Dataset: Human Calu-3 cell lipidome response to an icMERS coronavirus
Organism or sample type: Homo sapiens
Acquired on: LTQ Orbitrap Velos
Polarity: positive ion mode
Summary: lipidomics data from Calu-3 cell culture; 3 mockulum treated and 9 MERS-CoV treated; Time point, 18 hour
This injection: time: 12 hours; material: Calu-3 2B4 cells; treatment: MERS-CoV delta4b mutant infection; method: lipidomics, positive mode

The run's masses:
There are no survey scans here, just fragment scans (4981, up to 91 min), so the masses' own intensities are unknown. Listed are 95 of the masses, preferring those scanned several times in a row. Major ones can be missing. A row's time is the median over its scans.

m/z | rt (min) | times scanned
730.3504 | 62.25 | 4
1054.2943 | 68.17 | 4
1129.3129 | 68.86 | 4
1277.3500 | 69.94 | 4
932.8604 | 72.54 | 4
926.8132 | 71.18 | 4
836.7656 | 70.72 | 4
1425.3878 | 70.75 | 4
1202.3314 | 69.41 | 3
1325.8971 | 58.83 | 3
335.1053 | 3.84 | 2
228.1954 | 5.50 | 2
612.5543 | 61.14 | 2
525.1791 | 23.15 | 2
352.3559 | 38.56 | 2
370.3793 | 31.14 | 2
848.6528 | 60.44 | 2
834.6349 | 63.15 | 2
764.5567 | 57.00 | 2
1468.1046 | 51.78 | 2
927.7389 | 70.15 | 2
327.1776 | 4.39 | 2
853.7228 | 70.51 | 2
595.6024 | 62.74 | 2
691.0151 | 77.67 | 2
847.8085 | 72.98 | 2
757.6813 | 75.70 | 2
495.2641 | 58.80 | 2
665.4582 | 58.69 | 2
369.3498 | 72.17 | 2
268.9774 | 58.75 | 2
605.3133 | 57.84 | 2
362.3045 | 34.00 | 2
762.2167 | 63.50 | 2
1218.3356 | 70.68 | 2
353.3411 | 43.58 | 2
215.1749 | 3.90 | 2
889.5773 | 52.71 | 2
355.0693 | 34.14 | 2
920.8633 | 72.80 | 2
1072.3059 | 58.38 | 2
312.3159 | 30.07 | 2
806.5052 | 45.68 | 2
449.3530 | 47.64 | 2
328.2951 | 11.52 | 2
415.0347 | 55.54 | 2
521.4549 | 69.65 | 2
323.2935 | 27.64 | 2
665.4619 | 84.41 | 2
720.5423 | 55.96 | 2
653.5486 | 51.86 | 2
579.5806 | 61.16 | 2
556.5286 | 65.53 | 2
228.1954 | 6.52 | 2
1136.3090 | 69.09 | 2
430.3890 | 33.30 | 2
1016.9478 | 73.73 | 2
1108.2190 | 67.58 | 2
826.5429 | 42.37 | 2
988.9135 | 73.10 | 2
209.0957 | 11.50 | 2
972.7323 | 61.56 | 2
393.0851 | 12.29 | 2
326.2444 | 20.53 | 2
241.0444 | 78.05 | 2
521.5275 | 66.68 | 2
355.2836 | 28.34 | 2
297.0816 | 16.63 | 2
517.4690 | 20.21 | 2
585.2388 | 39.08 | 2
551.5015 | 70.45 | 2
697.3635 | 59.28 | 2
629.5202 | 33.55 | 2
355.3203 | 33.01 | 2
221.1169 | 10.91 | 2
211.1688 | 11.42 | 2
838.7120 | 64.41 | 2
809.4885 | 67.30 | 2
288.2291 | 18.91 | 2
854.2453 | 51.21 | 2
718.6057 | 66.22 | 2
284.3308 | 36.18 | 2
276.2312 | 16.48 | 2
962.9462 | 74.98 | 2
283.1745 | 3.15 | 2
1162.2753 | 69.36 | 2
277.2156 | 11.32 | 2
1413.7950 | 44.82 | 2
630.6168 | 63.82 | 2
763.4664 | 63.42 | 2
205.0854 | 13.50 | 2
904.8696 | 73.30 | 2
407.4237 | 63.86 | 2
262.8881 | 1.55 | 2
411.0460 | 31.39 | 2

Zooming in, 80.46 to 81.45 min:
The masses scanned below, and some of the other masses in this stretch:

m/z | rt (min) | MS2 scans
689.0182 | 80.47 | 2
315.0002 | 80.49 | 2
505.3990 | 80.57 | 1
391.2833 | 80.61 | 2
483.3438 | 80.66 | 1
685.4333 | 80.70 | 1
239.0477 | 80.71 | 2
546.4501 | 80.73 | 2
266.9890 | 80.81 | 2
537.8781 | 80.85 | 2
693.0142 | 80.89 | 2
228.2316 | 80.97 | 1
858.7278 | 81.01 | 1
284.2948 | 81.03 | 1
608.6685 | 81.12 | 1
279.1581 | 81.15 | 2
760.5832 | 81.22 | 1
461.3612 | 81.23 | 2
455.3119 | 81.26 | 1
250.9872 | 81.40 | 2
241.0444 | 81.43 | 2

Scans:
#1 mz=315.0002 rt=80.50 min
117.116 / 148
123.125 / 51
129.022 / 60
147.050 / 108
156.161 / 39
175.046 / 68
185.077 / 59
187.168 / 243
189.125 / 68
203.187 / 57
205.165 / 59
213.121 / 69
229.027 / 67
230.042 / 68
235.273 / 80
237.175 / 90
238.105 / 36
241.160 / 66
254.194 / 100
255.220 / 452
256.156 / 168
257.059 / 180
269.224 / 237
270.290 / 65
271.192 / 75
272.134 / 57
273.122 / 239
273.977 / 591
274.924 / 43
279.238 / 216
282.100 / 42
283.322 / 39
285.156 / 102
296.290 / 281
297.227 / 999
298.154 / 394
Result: Reads as inorganic or metal-containing ion. A better scan would help confirm this.

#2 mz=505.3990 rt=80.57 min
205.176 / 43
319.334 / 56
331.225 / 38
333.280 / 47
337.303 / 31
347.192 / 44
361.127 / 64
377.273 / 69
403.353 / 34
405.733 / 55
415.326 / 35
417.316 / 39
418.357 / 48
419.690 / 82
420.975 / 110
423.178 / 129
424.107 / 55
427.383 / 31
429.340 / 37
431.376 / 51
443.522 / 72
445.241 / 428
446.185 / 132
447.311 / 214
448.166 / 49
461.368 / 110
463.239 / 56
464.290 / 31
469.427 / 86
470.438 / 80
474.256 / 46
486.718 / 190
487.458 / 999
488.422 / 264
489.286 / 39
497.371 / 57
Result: Tentative composition C30H53N2O4+. A better scan would help confirm this. Some main peaks are unassigned, so the spectrum may be mixed.

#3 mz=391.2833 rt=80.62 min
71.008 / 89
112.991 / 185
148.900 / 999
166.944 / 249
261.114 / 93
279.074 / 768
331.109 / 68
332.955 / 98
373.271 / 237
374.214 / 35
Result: Tentative composition C24H39O4+. Some main peaks are unassigned, so the spectrum may be mixed.

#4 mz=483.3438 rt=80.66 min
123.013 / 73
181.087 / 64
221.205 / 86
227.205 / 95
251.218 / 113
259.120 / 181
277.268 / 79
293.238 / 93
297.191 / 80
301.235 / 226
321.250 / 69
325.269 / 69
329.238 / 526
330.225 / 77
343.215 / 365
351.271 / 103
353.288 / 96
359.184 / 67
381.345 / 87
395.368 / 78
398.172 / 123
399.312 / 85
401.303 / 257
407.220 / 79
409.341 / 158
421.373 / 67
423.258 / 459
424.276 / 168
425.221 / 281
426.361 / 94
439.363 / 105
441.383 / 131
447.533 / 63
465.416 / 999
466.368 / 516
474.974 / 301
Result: Tentative composition C29H48NaO4+. This ion alone may not settle the call.

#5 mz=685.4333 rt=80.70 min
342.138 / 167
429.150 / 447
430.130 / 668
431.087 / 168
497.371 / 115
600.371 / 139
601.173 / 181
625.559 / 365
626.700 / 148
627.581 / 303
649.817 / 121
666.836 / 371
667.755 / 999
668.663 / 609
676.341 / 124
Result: Ion formula C42H63NaO4P+; adduct and structure open. This ion alone may not settle the call.

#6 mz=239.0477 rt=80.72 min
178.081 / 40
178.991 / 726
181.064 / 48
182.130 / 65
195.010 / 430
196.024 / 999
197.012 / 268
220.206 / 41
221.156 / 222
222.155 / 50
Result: Reads as inorganic or metal-containing ion. A better scan would help confirm this.

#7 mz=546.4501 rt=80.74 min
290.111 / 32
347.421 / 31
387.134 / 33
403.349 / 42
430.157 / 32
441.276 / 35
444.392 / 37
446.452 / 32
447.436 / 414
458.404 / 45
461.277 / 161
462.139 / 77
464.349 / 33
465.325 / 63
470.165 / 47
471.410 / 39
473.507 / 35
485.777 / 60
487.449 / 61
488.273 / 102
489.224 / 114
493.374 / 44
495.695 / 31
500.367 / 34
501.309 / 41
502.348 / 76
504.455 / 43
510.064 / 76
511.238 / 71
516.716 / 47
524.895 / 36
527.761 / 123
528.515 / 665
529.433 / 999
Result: Tentative composition C34H60NO4+. Some main peaks are unassigned, so the spectrum may be mixed.

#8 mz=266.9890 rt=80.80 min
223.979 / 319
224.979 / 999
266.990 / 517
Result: Reads as inorganic or metal-containing ion.

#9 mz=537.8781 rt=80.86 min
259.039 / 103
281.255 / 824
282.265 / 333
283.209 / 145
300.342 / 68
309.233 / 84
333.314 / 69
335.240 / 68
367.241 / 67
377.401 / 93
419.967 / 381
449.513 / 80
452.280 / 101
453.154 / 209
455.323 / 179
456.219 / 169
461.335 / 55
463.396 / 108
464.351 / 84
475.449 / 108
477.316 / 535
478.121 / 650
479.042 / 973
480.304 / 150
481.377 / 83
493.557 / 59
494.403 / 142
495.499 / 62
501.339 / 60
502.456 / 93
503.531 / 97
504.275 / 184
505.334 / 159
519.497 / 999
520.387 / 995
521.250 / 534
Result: Reads as inorganic or metal-containing ion. A better scan would help confirm this.

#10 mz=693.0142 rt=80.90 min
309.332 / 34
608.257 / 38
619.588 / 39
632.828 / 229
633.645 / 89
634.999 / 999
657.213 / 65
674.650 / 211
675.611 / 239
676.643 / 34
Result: Reads as inorganic or metal-containing ion. A better scan would help confirm this.

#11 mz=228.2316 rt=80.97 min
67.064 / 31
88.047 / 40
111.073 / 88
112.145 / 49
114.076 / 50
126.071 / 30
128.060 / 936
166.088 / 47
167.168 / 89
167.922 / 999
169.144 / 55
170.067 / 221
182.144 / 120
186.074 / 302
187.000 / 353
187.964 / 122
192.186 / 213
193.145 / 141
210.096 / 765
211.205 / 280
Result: Tentative composition C14H30NO+. Some main peaks are unassigned, so the spectrum may be mixed.

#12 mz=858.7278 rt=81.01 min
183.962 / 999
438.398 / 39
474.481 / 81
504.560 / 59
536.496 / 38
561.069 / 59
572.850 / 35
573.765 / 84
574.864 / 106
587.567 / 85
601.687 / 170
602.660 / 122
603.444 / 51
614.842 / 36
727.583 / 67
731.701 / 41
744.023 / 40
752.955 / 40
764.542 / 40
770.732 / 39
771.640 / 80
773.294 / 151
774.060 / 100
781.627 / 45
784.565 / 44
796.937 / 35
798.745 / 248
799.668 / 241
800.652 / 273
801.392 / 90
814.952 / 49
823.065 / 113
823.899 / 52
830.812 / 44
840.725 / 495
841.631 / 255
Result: Tentative composition C50H101NO7P+. This ion alone may not settle the call.

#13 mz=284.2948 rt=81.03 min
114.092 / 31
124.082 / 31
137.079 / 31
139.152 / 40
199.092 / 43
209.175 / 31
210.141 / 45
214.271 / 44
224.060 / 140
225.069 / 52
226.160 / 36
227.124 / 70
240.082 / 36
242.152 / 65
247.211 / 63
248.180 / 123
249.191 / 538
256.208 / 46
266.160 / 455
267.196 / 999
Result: Tentative composition C18H38NO+. A better scan would help confirm this. Some main peaks are unassigned, so the spectrum may be mixed.

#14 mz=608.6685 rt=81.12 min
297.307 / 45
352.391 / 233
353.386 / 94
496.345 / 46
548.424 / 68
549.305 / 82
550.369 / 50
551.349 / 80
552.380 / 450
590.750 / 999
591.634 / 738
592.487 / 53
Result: Reads as inorganic or metal-containing ion.

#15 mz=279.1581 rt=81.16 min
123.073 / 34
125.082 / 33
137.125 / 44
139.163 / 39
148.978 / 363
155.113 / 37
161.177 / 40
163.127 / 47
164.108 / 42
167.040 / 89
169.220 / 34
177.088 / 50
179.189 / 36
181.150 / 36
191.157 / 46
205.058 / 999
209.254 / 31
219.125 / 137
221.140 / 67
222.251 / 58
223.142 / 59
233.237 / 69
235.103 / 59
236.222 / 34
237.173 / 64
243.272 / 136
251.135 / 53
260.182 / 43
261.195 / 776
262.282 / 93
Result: Ion formula C16H23O4+; adduct and structure open. A better scan would help confirm this. Some main peaks are unassigned, so the spectrum may be mixed.

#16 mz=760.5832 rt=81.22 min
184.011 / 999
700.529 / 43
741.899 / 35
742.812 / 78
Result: Tentative composition C42H83NO8P+. A better scan would help confirm this.

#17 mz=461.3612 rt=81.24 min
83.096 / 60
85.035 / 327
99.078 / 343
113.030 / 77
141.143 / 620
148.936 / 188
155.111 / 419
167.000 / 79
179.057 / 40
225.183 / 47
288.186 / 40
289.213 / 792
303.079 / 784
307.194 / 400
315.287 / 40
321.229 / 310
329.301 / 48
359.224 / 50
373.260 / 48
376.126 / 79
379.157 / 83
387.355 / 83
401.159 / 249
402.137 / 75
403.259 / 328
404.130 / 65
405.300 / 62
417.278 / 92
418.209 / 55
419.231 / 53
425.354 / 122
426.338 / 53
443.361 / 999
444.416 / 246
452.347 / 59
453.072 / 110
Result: Tentative composition C29H49O4+. A better scan would help confirm this. Some main peaks are unassigned, so the spectrum may be mixed.

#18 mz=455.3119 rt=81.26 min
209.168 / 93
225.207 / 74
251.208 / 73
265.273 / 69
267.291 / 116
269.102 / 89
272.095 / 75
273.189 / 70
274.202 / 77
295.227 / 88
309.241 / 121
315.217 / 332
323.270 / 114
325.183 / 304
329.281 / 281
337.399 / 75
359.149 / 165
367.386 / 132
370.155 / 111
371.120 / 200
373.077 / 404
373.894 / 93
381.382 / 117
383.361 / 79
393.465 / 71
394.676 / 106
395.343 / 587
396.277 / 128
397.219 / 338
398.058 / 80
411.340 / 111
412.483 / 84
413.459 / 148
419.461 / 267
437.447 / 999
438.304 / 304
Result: Tentative composition C27H44NaO4+. This ion alone may not settle the call.

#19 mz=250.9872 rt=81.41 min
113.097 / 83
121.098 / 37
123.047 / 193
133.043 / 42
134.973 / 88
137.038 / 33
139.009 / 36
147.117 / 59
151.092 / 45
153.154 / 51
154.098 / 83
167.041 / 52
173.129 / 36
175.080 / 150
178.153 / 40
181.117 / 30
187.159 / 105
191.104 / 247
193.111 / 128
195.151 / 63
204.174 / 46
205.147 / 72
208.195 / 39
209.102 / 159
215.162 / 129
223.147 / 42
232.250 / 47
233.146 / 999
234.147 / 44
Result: Reads as inorganic or metal-containing ion. A better scan would help confirm this.

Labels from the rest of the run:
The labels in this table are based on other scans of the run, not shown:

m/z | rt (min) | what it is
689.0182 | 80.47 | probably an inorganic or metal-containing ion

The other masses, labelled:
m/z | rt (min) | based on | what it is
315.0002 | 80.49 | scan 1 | probably an inorganic or metal-containing ion
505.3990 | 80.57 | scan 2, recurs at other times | tentatively C30H53N2O4+ (the spectrum may be mixed) (perhaps background, or a peak's tail)
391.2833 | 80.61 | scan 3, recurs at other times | tentatively C24H39O4+ (the spectrum may be mixed) (perhaps background, or a peak's tail)
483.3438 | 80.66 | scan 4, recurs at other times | tentatively C29H48NaO4+ (perhaps background, or a peak's tail)
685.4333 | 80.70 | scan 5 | probably C42H63NaO4P+
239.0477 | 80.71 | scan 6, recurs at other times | probably an inorganic or metal-containing ion (perhaps background, or a peak's tail)
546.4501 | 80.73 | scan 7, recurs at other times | tentatively C34H60NO4+ (the spectrum may be mixed) (perhaps background, or a peak's tail)
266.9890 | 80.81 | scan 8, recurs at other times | probably an inorganic or metal-containing ion (perhaps background, or a peak's tail)
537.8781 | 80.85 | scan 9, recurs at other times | probably an inorganic or metal-containing ion (perhaps background, or a peak's tail)
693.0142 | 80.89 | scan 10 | probably an inorganic or metal-containing ion
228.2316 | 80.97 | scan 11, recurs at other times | tentatively C14H30NO+ (the spectrum may be mixed) (perhaps background, or a peak's tail)
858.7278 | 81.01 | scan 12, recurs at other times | tentatively C50H101NO7P+ (perhaps background, or a peak's tail)
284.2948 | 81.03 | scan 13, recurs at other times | tentatively C18H38NO+ (the spectrum may be mixed) (perhaps background, or a peak's tail)
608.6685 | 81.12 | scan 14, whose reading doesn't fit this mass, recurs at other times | unlabelled (perhaps background, or a peak's tail)
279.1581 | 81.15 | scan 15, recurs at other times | probably C16H23O4+ (the spectrum may be mixed) (perhaps background, or a peak's tail)
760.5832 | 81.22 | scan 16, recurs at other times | tentatively C42H83NO8P+ (perhaps background, or a peak's tail)
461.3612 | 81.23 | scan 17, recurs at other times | tentatively C29H49O4+ (the spectrum may be mixed) (perhaps background, or a peak's tail)
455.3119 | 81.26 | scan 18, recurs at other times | tentatively C27H44NaO4+ (perhaps background, or a peak's tail)
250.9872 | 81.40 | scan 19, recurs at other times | probably an inorganic or metal-containing ion (perhaps background, or a peak's tail)
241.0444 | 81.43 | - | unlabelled